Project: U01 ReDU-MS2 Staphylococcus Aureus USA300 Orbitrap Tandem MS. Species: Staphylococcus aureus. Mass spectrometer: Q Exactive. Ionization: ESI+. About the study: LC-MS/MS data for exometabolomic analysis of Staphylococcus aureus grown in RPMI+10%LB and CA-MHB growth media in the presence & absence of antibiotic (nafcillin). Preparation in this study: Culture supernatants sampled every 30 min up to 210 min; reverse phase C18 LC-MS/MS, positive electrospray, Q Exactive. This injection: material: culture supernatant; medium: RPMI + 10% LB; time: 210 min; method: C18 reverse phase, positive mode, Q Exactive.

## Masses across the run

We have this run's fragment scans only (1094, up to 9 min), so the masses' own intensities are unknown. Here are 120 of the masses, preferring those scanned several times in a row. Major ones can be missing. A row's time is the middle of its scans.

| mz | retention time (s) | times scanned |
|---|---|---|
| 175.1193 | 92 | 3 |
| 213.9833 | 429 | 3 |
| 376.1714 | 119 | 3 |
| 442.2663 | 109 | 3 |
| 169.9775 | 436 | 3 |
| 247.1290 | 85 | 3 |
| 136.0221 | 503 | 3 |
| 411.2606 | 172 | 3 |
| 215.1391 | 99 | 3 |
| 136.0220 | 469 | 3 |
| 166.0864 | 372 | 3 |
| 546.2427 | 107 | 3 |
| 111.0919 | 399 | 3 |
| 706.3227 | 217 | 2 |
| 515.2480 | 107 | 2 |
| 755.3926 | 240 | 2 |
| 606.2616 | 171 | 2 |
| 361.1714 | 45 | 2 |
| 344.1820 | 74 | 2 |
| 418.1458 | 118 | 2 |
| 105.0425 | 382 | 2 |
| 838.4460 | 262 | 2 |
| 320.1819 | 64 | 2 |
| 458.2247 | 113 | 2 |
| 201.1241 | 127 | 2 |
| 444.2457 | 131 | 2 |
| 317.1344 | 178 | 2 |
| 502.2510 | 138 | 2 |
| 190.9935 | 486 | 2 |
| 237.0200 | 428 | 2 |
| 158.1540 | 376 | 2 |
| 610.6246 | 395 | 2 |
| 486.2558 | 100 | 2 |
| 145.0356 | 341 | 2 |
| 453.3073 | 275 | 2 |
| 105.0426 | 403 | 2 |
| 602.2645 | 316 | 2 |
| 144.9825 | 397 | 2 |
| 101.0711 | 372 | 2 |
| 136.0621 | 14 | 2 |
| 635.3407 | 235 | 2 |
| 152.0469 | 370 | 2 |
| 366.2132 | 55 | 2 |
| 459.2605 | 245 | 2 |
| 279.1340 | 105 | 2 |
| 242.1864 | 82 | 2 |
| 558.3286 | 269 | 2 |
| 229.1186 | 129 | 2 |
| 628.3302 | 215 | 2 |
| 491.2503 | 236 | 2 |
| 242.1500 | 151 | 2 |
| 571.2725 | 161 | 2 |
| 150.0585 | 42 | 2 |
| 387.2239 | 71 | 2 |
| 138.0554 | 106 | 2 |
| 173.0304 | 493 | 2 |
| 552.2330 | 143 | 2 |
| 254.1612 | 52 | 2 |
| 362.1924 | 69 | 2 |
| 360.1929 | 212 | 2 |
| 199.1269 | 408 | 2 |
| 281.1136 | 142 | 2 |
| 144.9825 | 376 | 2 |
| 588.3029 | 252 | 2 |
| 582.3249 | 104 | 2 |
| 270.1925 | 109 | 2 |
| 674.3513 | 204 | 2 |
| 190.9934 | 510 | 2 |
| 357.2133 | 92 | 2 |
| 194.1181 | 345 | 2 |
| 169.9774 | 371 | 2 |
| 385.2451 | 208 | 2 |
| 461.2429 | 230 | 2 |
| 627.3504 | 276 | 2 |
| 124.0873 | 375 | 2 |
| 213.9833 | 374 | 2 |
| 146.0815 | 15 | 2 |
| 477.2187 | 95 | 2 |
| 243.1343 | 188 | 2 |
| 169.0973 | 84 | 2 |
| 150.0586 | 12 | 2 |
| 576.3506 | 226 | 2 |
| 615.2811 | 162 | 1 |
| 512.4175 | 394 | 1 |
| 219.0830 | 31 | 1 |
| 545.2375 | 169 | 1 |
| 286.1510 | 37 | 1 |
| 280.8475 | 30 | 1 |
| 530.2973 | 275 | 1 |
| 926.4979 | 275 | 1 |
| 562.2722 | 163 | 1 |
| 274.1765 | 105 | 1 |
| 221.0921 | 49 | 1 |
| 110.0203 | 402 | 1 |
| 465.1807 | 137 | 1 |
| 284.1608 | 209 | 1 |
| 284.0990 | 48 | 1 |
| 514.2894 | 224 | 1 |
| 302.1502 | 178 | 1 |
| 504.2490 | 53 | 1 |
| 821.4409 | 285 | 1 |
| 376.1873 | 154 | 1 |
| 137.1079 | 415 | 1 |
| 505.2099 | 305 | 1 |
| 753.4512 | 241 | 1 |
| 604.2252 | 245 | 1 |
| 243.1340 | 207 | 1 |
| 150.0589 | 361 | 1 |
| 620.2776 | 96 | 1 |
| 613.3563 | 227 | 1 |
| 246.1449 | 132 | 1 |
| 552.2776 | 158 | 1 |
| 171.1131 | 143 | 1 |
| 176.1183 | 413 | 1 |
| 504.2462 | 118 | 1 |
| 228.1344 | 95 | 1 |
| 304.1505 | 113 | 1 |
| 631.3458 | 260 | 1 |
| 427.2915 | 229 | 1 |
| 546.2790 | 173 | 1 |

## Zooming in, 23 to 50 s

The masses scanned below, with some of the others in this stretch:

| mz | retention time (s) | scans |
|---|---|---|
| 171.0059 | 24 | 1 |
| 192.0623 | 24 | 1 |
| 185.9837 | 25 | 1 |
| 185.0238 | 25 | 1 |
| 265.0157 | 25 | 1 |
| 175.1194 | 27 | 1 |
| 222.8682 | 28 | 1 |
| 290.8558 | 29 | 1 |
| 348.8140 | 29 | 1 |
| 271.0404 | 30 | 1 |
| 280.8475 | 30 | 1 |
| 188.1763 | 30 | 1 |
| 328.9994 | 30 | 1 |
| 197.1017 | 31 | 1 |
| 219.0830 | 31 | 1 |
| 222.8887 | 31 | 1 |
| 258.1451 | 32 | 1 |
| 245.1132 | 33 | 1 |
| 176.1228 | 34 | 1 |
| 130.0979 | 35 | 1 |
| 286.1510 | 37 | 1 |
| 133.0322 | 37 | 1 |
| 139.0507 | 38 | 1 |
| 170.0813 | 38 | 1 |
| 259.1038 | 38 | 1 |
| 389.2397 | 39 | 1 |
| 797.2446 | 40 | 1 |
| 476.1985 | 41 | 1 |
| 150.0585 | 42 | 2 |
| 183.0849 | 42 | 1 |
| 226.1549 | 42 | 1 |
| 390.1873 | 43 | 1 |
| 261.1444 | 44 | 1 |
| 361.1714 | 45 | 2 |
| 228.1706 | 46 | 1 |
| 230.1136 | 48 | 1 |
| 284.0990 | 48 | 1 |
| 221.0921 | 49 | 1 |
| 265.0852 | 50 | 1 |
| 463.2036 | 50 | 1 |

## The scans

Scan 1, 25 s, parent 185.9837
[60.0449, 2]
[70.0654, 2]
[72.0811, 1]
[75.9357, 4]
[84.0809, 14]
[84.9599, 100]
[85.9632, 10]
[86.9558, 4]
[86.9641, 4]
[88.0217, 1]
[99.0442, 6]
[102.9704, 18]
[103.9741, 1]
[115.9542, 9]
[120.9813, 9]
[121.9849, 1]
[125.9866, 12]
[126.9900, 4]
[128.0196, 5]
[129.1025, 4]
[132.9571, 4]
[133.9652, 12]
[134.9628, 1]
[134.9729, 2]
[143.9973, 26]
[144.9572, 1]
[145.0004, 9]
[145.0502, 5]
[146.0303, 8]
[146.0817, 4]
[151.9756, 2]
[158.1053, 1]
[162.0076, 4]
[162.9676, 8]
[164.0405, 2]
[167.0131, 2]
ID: Reads as inorganic or metal-containing ion.

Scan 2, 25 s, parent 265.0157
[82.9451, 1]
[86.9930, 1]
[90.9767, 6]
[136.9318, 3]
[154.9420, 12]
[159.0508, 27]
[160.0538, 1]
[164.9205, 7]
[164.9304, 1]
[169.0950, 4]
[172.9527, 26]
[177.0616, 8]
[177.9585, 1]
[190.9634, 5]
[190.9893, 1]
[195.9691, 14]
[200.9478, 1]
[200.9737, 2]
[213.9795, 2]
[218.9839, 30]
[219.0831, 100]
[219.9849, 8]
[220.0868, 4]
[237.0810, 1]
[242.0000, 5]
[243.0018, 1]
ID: Reads as inorganic or metal-containing ion.

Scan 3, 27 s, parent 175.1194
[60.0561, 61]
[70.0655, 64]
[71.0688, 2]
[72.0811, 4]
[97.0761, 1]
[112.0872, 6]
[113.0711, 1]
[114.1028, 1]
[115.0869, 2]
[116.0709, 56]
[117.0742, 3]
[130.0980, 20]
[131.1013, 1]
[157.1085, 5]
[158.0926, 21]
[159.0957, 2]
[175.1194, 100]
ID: [M+H]+ of Arginine (C6H14N4O2); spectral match. N=C(N)NCCCC(N)C(=O)O.
Peak formulas, by exact mass:
- 70.0655: C4H8N+
- 72.0811: C4H10N+
- 112.0872: C5H10N3+ loss of CH5NO2
- 113.0711: C5H9N2O+ loss of CH6N2O
- 114.1028: C5H12N3+ loss of CH3NO2
- 115.0869: C5H11N2O+ loss of CH4N2O
- 116.0709: C5H10NO2+ from *CCCC(N)C(=O)O
- 130.0980: C5H12N3O+ loss of CH3NO
- 157.1085: C6H13N4O+ loss of H2O
- 158.0926: C6H12N3O2+ loss of NH3
- 175.1194: precursor

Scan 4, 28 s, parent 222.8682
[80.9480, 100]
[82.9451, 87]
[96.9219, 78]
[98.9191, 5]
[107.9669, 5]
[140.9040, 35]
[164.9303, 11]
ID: Reads as inorganic or metal-containing ion.

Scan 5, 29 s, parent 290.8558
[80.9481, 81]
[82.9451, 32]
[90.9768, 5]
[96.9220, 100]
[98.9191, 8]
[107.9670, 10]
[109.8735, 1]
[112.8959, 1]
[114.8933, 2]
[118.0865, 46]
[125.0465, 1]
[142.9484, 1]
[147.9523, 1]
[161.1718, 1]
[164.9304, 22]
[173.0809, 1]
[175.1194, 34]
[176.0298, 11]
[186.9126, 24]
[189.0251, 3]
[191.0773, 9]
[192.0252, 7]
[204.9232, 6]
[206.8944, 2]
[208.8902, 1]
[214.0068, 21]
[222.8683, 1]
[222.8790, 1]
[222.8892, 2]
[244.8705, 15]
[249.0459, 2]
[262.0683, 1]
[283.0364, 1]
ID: Reads as inorganic or metal-containing ion.

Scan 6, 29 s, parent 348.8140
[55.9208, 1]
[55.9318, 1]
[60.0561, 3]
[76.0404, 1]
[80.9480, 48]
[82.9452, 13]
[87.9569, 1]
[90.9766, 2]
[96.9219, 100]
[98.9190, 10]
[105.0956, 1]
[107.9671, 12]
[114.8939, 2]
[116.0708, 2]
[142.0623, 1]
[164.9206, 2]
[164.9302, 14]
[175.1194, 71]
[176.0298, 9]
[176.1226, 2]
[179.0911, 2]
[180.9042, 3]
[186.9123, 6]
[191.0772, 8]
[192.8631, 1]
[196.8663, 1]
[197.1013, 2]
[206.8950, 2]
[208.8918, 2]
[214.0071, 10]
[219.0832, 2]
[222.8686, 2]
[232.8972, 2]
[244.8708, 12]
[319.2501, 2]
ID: Reads as inorganic or metal-containing ion.

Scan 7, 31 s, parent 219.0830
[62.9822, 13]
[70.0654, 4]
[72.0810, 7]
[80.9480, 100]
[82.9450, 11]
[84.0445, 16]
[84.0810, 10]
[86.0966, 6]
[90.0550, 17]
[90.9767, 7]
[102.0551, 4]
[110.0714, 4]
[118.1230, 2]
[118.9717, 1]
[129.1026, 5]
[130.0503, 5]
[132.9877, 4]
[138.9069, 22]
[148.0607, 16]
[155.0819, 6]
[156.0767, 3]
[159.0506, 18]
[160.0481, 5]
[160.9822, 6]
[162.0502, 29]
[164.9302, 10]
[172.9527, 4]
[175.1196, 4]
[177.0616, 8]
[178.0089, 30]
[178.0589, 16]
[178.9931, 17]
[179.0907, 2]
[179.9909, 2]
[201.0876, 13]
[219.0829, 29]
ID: Elutes with scan 3, and the two masses fit one molecule, C6H14N4O2, as [M+H]+ there and [M+2Na-H]+ here. Going by this scan only: Unknown.

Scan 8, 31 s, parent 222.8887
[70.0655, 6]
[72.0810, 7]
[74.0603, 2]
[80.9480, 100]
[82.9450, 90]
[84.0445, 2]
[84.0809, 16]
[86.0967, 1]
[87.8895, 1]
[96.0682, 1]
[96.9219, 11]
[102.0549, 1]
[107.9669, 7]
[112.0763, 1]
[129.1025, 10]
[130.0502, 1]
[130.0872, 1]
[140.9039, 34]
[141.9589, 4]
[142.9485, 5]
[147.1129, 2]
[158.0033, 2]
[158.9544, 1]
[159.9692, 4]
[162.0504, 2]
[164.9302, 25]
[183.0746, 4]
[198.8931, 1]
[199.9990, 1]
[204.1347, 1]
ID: Reads as inorganic or metal-containing ion.

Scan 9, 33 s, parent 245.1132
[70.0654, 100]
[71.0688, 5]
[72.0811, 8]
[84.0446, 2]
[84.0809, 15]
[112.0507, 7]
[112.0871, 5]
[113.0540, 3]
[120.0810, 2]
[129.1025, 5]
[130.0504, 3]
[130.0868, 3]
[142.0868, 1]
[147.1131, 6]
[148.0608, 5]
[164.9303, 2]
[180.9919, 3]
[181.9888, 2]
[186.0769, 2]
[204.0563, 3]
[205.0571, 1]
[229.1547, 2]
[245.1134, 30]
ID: Tentatively Prolylglutamic acid, O=C(O)CCC(NC(=O)C1CCCN1)C(=O)O or a related isomer (C10H16N2O5, [M+H]+).
Peak formulas, by exact mass:
- 70.0654: C4H8N+
- 72.0811: C4H10N+
- 84.0809: C5H10N+
- 129.1025: C6H13N2O+
- 147.1131: C6H15N2O2+ loss of C4H2O3
- 148.0608: C5H10NO4+ loss of C5H7NO
- 245.1134: precursor

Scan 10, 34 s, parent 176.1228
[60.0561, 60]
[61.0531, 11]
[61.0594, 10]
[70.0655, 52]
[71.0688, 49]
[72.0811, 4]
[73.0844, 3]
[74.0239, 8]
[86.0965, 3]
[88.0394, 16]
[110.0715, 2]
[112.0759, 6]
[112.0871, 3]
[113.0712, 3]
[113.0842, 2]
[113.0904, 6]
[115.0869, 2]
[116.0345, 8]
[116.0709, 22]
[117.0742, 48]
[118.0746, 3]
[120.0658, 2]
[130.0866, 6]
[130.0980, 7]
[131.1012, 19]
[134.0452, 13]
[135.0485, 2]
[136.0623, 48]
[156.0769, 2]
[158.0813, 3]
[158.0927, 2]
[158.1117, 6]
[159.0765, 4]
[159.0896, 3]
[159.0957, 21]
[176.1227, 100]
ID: Ion formula C6H15N4O2+; adduct and structure open. What was isolated is the M+1 isotope of that ion.

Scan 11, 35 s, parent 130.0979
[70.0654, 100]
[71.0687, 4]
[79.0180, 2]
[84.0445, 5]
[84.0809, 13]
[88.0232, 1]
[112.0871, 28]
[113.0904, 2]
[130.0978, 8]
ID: Ion C5H12N3O+, likely [M+H]+ of C5H11N3O; structure open.
Chance of each structure for C5H11N3O [M+H]+:
- 4-guanidinobutanal, N=C(N)NCCCC=O (30%)
- 2-hydroxypyrrolidine-1-carboximidamide, N=C(N)N1CCCC1O (15%)
- something else (55%)
Peak formulas, by exact mass:
- 70.0654: C4H8N+ loss of CH4N2O
- 84.0445: C4H6NO+ loss of CH6N2
- 112.0871: C5H10N3+ loss of H2O
- 130.0978: precursor

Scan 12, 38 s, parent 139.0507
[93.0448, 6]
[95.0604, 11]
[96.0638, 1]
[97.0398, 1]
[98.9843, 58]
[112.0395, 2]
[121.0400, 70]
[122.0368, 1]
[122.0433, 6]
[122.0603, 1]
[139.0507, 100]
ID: [M+H]+ of C6H6N2O2, probably Urocanic acid, O=C(O)C=Cc1cnc[nH]1.
Chance of each structure for C6H6N2O2 [M+H]+:
- Urocanic acid, O=C(O)C=Cc1cnc[nH]1 (84%)
- 2-(1H-pyrimidin-6-ylidene)acetic acid, O=C(O)C=C1C=CN=CN1 (4%)
- something else (12%)
Peak formulas, by exact mass:
- 93.0448: C5H5N2+ loss of CH2O2
- 95.0604: C5H7N2+ loss of CO2
- 121.0400: C6H5N2O+ loss of H2O
- 139.0507: precursor

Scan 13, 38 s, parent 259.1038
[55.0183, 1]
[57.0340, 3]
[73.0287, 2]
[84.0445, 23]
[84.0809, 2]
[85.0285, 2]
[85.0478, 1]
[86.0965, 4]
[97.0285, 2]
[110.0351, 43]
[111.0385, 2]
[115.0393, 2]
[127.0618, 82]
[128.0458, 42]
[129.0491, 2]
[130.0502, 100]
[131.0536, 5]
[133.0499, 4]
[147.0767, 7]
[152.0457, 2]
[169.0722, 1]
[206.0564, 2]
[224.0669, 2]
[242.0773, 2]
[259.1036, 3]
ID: Likely Acadesine, NC(=O)c1ncn(C2OC(CO)C(O)C2O)c1N or a close isomer (C9H14N4O5, [M+H]+).
Chance of each structure for C9H14N4O5 [M+H]+:
- Acadesine, NC(=O)c1ncn(C2OC(CO)C(O)C2O)c1N (33%)
- something else (67%)
Peak formulas, by exact mass:
- 84.0445: C4H6NO+
- 86.0965: C5H12N+
- 110.0351: C4H4N3O+
- 127.0618: C4H7N4O+
- 128.0458: C4H6N3O2+
- 130.0502: C5H8NO3+
- 147.0767: C5H11N2O3+
- 259.1036: precursor

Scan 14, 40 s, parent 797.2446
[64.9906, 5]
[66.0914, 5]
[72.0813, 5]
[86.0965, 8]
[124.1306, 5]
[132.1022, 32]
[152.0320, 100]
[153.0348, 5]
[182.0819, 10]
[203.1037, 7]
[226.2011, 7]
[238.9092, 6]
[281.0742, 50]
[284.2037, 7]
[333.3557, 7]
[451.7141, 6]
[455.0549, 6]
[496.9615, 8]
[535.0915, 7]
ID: Low-mass fragments fit 132.1022 C6H14NO2+, 86.0965 C5H12N+, 72.0813 C4H10N+.

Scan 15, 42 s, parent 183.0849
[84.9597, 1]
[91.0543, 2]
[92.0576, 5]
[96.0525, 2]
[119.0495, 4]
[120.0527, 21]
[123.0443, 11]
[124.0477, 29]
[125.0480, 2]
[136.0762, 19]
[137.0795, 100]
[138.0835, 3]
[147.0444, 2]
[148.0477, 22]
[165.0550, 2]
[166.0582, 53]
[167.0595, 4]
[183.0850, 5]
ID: Ion formula C9H12NO3+; adduct and structure open. What was isolated is the M+1 isotope of that ion.

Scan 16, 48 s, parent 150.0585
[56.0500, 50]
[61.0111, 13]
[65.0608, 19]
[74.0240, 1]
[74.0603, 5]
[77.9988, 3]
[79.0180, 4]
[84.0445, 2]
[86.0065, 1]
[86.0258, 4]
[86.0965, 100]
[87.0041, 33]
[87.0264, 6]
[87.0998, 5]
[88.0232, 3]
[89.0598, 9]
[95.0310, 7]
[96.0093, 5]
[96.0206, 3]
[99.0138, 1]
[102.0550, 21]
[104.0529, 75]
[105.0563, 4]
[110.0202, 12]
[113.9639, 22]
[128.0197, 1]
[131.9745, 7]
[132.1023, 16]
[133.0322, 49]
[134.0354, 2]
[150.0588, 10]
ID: [M+H]+ of C5H11NO2S, probably Methionine, CSCCC(N)C(=O)O.
Chance of each structure for C5H11NO2S [M+H]+:
- Methionine, CSCCC(N)C(=O)O (84%)
- something else (16%)
Peak formulas, by exact mass:
- 56.0500: C3H6N+ loss of C2H6O2S
- 61.0111: C2H5S+ loss of C3H7NO2
- 74.0603: C3H8NO+ loss of C2H4OS
- 86.0965: C5H12N+ loss of O2S
- 87.0264: C4H7S+ loss of CH5NO2
- 89.0598: C4H9O2+ loss of CH3NS
- 102.0550: C4H8NO2+ loss of CH4S
- 104.0529: C4H10NS+ loss of CH2O2
- 133.0322: C5H9O2S+ loss of NH3
- 150.0588: precursor

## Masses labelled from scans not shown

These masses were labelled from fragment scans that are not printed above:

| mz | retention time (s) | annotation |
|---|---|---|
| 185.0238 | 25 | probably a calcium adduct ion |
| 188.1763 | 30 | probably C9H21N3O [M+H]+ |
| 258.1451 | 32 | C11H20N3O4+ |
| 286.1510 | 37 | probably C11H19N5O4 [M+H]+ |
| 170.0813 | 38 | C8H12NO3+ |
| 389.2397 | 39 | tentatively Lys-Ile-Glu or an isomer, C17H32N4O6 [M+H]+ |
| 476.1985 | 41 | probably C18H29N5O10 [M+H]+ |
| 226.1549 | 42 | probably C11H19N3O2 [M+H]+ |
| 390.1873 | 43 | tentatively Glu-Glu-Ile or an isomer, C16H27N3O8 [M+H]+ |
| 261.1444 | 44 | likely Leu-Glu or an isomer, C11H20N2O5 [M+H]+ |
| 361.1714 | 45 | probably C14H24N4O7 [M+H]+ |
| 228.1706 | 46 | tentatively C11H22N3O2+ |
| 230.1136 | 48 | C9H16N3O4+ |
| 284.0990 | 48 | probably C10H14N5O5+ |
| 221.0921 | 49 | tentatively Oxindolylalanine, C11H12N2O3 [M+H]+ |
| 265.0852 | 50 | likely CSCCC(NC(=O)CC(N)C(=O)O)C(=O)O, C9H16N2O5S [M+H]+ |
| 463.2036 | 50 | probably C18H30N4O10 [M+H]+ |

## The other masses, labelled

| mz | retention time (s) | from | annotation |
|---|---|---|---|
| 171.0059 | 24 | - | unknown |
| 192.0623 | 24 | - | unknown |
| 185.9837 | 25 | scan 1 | probably an inorganic or metal-containing ion |
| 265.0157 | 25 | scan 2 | probably an inorganic or metal-containing ion |
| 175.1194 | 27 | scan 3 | putatively Arginine, C6H14N4O2 [M+H]+ |
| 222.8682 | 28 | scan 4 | probably an inorganic or metal-containing ion |
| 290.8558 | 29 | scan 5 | probably an inorganic or metal-containing ion |
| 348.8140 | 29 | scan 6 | probably an inorganic or metal-containing ion |
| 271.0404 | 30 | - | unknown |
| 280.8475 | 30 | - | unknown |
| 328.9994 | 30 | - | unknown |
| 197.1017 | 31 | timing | probably [M+Na]+ of the molecule that gives 175.1194 (putatively Arginine) |
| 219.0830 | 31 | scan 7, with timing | probably [M+2Na-H]+ of the molecule that gives 175.1194 (putatively Arginine) |
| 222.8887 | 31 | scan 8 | probably an inorganic or metal-containing ion |
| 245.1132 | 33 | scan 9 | tentatively Prolylglutamic acid or an isomer, C10H16N2O5 [M+H]+ |
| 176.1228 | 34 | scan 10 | perhaps an isotope peak of C6H15N4O2+ |
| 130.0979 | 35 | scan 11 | probably C5H11N3O [M+H]+ |
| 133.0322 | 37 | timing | probably [M+H-NH3]+ of the molecule that gives 150.0585 (likely Methionine) |
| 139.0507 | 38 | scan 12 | likely Urocanic acid, C6H6N2O2 [M+H]+ |
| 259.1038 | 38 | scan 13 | likely Acadesine or an isomer, C9H14N4O5 [M+H]+ |
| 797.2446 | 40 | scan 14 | unknown |
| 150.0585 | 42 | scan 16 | likely Methionine, C5H11NO2S [M+H]+ |
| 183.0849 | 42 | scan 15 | perhaps an isotope peak of C9H12NO3+ |

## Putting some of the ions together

- At 27 s, 3 masses probably come from one molecule, putatively Arginine (C6H14N4O2): 175.1194 [M+H]+, 197.1017 [M+Na]+ and 219.0830 [M+2Na-H]+.
- At 42 s, 2 masses probably come from one molecule, likely Methionine (C5H11NO2S): 150.0585 [M+H]+ and 133.0322 [M+H-NH3]+.